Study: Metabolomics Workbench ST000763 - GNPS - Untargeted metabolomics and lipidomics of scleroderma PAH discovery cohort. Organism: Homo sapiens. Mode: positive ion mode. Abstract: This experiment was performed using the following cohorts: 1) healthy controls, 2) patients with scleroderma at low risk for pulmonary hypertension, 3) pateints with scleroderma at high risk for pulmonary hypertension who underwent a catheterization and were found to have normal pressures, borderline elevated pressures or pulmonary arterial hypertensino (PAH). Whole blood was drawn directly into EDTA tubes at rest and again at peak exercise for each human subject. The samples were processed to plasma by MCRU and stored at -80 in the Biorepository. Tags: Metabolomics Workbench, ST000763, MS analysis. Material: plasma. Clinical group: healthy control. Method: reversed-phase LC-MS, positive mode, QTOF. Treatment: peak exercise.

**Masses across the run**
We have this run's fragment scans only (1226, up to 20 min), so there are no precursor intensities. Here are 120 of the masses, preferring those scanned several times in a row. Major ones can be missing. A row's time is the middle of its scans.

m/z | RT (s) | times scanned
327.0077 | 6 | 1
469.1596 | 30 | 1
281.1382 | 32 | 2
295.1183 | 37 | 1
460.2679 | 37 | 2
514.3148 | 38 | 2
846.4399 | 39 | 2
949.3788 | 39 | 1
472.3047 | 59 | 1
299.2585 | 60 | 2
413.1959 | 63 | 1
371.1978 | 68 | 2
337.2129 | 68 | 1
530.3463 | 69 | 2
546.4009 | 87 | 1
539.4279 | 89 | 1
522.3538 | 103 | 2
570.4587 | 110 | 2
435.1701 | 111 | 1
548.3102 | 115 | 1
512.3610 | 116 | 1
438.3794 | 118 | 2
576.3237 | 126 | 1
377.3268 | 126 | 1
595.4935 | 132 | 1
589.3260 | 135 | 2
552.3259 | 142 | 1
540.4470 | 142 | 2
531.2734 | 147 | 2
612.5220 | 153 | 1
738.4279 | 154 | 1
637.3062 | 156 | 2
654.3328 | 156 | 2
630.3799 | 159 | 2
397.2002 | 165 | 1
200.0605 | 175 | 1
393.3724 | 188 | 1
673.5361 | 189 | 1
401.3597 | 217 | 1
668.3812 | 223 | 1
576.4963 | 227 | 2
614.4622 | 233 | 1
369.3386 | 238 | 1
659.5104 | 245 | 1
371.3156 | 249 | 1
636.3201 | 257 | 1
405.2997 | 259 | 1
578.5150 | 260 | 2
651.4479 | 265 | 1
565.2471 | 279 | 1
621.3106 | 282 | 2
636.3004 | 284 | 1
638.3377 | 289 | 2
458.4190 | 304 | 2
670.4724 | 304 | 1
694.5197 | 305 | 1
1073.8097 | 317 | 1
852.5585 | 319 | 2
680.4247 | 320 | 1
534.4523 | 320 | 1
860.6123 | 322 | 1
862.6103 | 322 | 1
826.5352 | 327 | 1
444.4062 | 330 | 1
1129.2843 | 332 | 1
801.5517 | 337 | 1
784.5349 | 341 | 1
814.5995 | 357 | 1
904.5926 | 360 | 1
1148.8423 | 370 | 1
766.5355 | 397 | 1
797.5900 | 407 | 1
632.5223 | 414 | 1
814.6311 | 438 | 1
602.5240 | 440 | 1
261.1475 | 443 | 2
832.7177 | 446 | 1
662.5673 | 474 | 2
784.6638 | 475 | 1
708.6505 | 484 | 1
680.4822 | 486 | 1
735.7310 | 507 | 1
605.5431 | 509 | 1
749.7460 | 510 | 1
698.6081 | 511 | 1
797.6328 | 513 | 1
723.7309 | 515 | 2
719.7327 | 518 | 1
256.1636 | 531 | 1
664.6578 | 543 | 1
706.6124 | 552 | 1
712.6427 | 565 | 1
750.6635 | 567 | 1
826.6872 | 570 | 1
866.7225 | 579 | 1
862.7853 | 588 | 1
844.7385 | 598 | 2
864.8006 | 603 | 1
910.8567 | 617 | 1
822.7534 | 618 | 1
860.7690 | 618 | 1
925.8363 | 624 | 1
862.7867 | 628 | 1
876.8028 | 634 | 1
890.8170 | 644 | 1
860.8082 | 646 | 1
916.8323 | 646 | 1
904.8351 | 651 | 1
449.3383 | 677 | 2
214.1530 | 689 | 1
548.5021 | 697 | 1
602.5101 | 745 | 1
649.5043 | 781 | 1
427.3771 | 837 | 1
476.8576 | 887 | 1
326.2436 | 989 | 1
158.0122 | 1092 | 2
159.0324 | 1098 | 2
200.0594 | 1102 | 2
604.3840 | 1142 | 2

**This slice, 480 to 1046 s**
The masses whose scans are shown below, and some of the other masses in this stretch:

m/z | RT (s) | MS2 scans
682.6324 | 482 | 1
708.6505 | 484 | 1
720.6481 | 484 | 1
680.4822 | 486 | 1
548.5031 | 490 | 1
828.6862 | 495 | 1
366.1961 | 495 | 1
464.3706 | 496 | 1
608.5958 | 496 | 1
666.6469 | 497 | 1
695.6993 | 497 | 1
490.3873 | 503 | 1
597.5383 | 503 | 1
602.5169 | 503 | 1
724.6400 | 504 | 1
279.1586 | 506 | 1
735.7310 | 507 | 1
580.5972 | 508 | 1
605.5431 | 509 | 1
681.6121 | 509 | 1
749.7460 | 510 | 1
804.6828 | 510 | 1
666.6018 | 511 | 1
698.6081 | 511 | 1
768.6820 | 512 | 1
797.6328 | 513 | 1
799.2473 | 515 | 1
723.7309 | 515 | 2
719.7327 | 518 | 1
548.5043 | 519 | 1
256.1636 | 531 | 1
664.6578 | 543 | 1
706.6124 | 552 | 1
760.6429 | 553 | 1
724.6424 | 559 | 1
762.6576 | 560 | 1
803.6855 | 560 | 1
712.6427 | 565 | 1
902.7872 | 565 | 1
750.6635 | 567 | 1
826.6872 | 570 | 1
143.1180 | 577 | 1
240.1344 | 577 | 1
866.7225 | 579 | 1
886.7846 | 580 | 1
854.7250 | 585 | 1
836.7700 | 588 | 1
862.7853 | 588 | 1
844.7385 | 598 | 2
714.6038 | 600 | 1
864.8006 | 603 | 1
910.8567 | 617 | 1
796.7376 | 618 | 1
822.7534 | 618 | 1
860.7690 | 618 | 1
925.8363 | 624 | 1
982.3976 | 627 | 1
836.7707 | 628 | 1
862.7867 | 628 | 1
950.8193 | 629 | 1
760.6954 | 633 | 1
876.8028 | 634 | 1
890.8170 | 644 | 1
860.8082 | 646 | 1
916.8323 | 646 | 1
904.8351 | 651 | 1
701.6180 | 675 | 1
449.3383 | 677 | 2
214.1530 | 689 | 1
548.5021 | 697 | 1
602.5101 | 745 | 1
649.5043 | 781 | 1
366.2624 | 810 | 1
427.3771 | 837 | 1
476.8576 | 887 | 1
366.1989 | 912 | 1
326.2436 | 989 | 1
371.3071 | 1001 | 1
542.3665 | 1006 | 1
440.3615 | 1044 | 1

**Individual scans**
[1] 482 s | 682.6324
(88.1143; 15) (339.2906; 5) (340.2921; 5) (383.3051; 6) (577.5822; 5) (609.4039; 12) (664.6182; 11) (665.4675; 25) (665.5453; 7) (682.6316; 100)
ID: Tentative composition C42H84NO5+.

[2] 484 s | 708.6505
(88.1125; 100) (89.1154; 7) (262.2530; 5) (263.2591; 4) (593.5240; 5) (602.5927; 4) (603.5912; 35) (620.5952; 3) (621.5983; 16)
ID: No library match. Formula candidates: C44H86NO5+, score 0.79. Fragments with one fitting formula: 88.1125 C5H14N+.

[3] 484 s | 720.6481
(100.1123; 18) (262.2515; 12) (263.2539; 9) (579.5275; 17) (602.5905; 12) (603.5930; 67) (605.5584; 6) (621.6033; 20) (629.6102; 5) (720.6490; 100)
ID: Tentative composition C45H86NO5+.
Chance of each structure for C45H85NO5 [M+H]+:
  CCCCCCCCC=CCCCCCCCC(=O)OCC(COCCN(CC)CC)OC(=O)CCCCCCCC=CCCCCCCCC: 0.25
  something else: 0.75
Peaks:
  100.1123 = C6H14N+
  262.2515 = C18H32N+
  602.5905 = C40H76NO2+ loss of C5H10O3
  629.6102 = C39H81O5+ loss of C6H5N
  720.6490 = C45H86NO5+ precursor

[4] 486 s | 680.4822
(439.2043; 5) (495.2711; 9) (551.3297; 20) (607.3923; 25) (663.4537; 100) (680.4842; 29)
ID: [M+NH4]+ of C42H63O4P, probably Tris(2,4-di-tert-butylphenyl)phosphate, CC(C)(C)c1ccc(OP(=O)(Oc2ccc(C(C)(C)C)cc2C(C)(C)C)Oc2ccc(C(C)(C)C)cc2C(C)(C)C)c(C(C)(C)C)c1. Class: Organic phosphoric acids and derivatives.
Chance of each structure for C42H63O4P [M+NH4]+:
  Tris(2,4-di-tert-butylphenyl)phosphate, CC(C)(C)c1ccc(OP(=O)(Oc2ccc(C(C)(C)C)cc2C(C)(C)C)Oc2ccc(C(C)(C)C)cc2C(C)(C)C)c(C(C)(C)C)c1: 0.73
  tris(3,5-ditert-butylphenyl) phosphate, CC(C)(C)c1cc(OP(=O)(Oc2cc(C(C)(C)C)cc(C(C)(C)C)c2)Oc2cc(C(C)(C)C)cc(C(C)(C)C)c2)cc(C(C)(C)C)c1: 0.04
  something else: 0.23
Peaks:
  439.2043 = C26H32O4P+
  551.3297 = C34H48O4P+ loss of C8H19N
  607.3923 = C38H56O4P+ loss of C4H11N
  663.4537 = C42H64O4P+ loss of NH3
  680.4842 = C42H67NO4P+ precursor

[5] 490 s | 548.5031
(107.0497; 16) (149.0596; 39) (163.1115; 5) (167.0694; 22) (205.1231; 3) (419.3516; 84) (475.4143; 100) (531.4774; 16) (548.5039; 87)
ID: [M+NH4]+ of C35H62O3; probably Irganox 1076, CCCCCCCCCCCCCCCCCCOC(=O)CCc1cc(C(C)(C)C)c(O)c(C(C)(C)C)c1 or a near isomer. Class: Fatty Acyls.
Chance of each structure for C35H62O3 [M+NH4]+:
  Irganox 1076, CCCCCCCCCCCCCCCCCCOC(=O)CCc1cc(C(C)(C)C)c(O)c(C(C)(C)C)c1: 0.39
  octadecyl 3-(2,3-ditert-butyl-4-hydroxyphenyl)propanoate, CCCCCCCCCCCCCCCCCCOC(=O)CCc1ccc(O)c(C(C)(C)C)c1C(C)(C)C: 0.03
  something else: 0.58
Peaks:
  107.0497 = C7H7O+
  149.0596 = C9H9O2+
  163.1115 = C11H15O+
  167.0694 = C9H11O3+
  419.3516 = C27H47O3+ loss of C8H19N
  475.4143 = C31H55O3+ loss of C4H11N
  531.4774 = C35H63O3+ loss of NH3
  548.5039 = C35H66NO3+ precursor

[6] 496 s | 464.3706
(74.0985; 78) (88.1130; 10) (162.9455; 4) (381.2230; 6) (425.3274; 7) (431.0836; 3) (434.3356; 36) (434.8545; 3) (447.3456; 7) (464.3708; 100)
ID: Tentative composition C28H50NO4+. A better scan would help confirm this.

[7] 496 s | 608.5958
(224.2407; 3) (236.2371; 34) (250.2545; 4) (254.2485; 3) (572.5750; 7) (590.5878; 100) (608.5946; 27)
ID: Tentatively the lipid Cer 39:1;O2 (C39H77NO3, [M+H]+).
Peaks:
  236.2371 = C16H30N+
  250.2545 = C17H32N+
  572.5750 = C39H74NO+ loss of 2 H2O
  590.5878 = C39H76NO2+ loss of H2O
  608.5946 = C39H78NO3+ precursor

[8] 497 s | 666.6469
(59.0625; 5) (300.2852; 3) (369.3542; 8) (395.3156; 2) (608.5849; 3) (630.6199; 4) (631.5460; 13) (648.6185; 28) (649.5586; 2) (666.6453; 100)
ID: Reads as inorganic or metal-containing ion. A better scan would help confirm this.

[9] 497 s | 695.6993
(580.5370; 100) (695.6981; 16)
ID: Reads as inorganic or metal-containing ion.

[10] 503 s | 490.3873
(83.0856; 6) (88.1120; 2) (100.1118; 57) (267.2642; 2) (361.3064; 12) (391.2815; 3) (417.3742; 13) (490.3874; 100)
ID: Tentative composition C30H52NO4+.
Peaks:
  83.0856 = C6H11+
  88.1120 = C5H14N+
  100.1118 = C6H14N+
  417.3742 = C28H49O2+ loss of C2H3NO2
  490.3874 = C30H52NO4+ precursor

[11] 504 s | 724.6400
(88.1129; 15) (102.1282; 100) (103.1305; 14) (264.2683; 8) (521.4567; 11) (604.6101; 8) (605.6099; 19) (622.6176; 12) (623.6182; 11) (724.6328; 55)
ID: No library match. No confident formula. Fragments with one fitting formula: 102.1282 C6H16N+, 88.1129 C5H14N+.

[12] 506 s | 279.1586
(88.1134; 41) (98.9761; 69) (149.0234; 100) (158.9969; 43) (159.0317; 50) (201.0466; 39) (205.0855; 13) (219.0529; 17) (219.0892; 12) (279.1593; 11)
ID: Probably not a sample metabolite as such: calcium adduct ion, CaC10H27N2O4+.

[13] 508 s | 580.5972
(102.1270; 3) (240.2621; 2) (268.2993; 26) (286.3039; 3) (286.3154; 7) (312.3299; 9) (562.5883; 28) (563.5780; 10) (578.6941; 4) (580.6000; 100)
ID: Reads as inorganic or metal-containing ion. A better scan would help confirm this.

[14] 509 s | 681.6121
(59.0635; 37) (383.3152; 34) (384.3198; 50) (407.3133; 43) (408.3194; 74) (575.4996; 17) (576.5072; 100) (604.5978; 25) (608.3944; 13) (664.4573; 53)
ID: Ion formula C41H81N2O5+; adduct and structure open. This ion alone may not settle the call.

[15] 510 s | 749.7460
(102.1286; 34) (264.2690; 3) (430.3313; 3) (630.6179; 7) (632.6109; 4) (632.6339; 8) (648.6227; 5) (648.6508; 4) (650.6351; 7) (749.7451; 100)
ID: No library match. Formula candidates: C48H97N2O3+, score 0.09. Fragments with one fitting formula: 102.1286 C6H16N+.

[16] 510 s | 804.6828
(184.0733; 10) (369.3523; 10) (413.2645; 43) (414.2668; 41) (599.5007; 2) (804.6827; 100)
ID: Ion C46H95NO7P+, likely [M+H]+ of C46H94NO7P; structure open. Class: Glycerophospholipids. A better scan would help confirm this.
Peaks:
  184.0733 = C5H15NO4P+
  369.3523 = C27H45+
  413.2645 = C19H42O7P+
  804.6827 = C46H95NO7P+ precursor

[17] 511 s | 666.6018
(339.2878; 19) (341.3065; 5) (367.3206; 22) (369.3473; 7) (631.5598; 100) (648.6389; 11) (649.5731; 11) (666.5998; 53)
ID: Tentative composition C41H80NO5+. A better scan would help confirm this.

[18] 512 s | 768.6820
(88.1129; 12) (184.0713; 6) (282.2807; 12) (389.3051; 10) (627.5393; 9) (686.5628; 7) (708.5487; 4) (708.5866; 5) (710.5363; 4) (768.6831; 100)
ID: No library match. No confident formula. Fragments with one fitting formula: 88.1129 C5H14N+.

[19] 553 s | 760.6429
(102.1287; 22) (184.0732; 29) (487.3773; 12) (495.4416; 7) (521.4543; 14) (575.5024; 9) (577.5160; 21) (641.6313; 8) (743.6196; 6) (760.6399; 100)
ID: Formula only (level 4): ion C47H86NO6+; adduct uncertain.
Peaks:
  102.1287 = C6H16N+
  487.3773 = C31H51O4+
  495.4416 = C31H59O4+
  521.4543 = C33H61O4+
  575.5024 = C37H67O4+ loss of C10H19NO2
  577.5160 = C37H69O4+ loss of C10H17NO2
  743.6196 = C47H83O6+ loss of NH3
  760.6399 = C47H86NO6+ precursor

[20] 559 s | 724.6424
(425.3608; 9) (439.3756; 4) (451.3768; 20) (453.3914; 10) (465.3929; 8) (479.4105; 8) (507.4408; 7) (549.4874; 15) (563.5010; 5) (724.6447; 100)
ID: Ion formula C44H86NO6+; adduct and structure open. Class: Glycerolipids.
Peaks:
  425.3608 = C26H49O4+
  439.3756 = C27H51O4+
  451.3768 = C28H51O4+
  453.3914 = C28H53O4+
  465.3929 = C29H53O4+
  479.4105 = C30H55O4+
  507.4408 = C32H59O4+
  549.4874 = C35H65O4+ loss of C9H21NO2
  563.5010 = C36H67O4+ loss of C8H19NO2
  724.6447 = C44H86NO6+ precursor

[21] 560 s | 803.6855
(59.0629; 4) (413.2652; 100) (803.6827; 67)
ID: Ion formula C49H91N2O6+; adduct and structure open. This ion alone may not settle the call.
Peaks:
  413.2652 = C21H37N2O6+
  803.6827 = C49H91N2O6+ precursor

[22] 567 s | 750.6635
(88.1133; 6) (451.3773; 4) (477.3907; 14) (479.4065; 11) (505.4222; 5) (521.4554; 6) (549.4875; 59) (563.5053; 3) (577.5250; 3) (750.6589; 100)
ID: Level 3: TG 43:2 | C46H84O6 | [M+NH4]+. Only the total of carbons and double bonds is known.
Peaks:
  451.3773 = C28H51O4+
  477.3907 = C30H53O4+
  479.4065 = C30H55O4+
  505.4222 = C32H57O4+
  521.4554 = C33H61O4+
  549.4875 = C35H65O4+
  563.5053 = C36H67O4+ loss of C10H21NO2
  750.6589 = C46H88NO6+ precursor

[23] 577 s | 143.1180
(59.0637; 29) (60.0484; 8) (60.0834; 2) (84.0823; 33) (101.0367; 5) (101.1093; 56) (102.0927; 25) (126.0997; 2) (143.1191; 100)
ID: Tentative composition C7H15N2O+. This ion alone may not settle the call.

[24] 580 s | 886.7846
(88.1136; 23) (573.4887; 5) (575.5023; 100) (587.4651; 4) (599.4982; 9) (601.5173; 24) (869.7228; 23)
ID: Ion formula C56H104NO6+; adduct and structure open.
Peaks:
  573.4887 = C37H65O4+
  575.5023 = C37H67O4+
  587.4651 = C37H63O5+
  601.5173 = C39H69O4+

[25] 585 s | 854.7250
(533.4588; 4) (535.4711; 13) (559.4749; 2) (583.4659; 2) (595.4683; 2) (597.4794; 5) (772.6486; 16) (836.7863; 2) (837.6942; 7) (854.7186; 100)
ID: Ion formula C54H96NO6+; adduct and structure open. Class: Glycerolipids.
Peaks:
  533.4588 = C34H61O4+
  535.4711 = C34H63O4+
  559.4749 = C36H63O4+
  595.4683 = C39H63O4+
  597.4794 = C38H63NO4+•
  772.6486 = C48H86NO6+ loss of C6H10
  837.6942 = C54H93O6+ loss of NH3
  854.7186 = C54H96NO6+ precursor

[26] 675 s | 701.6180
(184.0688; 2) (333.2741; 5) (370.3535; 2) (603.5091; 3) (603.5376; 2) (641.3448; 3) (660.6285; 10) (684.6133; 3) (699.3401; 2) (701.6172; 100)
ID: Tentative composition C47H82NaO2+. This ion alone may not settle the call.

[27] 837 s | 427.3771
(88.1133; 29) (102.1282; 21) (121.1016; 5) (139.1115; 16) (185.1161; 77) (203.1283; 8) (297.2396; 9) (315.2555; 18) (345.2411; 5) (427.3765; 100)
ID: Ion C26H51O4+, likely [M+H]+ of C26H50O4; structure open. Class: Fatty Acyls.
Peaks:
  121.1016 = C9H13+
  139.1115 = C9H15O+
  185.1161 = C10H17O3+
  203.1283 = C10H19O4+
  427.3765 = C26H51O4+ precursor

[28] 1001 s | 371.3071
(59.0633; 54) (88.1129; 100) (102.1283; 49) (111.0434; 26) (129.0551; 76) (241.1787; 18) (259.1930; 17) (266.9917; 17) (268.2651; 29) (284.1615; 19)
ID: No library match. No confident formula. Fragments with one fitting formula: 129.0551 C6H9O3+, 102.1283 C6H16N+, 88.1129 C5H14N+.

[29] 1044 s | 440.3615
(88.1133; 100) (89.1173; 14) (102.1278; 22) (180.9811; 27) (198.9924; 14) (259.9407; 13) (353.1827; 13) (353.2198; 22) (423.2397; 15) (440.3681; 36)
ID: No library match. No confident formula. Fragments with one fitting formula: 102.1278 C6H16N+.

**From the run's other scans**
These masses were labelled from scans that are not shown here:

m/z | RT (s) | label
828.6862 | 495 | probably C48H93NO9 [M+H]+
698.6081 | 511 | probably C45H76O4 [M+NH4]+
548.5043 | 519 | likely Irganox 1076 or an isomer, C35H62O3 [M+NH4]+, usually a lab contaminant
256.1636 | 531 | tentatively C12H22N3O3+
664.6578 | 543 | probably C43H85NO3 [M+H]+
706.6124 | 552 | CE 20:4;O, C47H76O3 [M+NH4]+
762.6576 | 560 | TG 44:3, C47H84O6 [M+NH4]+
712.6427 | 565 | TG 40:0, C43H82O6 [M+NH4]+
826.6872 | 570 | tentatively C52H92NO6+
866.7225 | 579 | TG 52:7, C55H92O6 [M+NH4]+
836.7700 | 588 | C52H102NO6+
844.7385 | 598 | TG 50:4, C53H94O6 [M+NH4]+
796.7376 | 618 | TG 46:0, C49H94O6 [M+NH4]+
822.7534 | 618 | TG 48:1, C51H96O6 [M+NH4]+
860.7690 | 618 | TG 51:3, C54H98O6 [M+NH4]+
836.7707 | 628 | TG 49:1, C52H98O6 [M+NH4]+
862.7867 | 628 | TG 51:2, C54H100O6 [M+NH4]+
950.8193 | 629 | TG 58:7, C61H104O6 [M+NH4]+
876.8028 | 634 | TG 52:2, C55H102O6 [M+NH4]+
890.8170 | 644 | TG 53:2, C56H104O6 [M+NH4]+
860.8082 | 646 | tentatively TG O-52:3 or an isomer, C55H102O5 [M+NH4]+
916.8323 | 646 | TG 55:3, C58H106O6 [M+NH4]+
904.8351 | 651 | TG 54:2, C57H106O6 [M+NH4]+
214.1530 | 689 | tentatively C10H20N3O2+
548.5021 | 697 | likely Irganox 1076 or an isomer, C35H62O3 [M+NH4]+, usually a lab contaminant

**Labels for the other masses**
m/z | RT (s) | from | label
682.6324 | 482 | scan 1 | tentatively C42H84NO5+
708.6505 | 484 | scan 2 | unknown
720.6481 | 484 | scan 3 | tentatively C45H86NO5+
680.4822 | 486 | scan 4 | likely Tris(2,4-di-tert-butylphenyl)phosphate, C42H63O4P [M+NH4]+, usually a lab contaminant
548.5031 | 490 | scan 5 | likely Irganox 1076 or an isomer, C35H62O3 [M+NH4]+, usually a lab contaminant
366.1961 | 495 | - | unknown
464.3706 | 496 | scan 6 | tentatively C28H50NO4+
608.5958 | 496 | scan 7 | tentatively Cer 39:1;O2, C39H77NO3 [M+H]+
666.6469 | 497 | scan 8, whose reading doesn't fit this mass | unknown
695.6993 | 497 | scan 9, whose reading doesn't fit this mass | unknown
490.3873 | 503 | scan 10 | tentatively C30H52NO4+
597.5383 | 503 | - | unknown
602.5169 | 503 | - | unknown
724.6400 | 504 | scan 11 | unknown
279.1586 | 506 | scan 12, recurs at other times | probably a calcium adduct ion (perhaps background, or a peak's tail)
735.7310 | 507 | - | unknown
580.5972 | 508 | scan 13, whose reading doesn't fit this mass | unknown
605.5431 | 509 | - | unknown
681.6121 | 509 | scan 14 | probably C41H81N2O5+
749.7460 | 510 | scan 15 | unknown
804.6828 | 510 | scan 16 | probably C46H94NO7P [M+H]+
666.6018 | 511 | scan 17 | tentatively C41H80NO5+
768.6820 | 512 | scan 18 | unknown
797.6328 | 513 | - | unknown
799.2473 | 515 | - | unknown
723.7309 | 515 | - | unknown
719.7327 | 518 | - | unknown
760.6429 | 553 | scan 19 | C47H86NO6+
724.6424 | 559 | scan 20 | C44H86NO6+
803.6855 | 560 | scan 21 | probably C49H91N2O6+
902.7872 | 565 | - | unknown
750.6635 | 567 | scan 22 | TG 43:2, C46H84O6 [M+NH4]+
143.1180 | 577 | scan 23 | tentatively C7H15N2O+
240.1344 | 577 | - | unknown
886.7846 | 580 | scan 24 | C56H104NO6+
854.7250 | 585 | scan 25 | C54H96NO6+
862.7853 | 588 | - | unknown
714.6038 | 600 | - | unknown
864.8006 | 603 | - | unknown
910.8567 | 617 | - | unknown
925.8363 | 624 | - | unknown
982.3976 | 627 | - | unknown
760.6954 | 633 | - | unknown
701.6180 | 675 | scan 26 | tentatively C47H82NaO2+
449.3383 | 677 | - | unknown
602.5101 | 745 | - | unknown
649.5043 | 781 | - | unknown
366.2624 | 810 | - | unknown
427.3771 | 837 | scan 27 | probably C26H50O4 [M+H]+
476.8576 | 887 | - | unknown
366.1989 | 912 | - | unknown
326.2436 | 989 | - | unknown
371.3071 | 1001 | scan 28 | unknown
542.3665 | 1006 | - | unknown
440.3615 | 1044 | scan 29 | unknown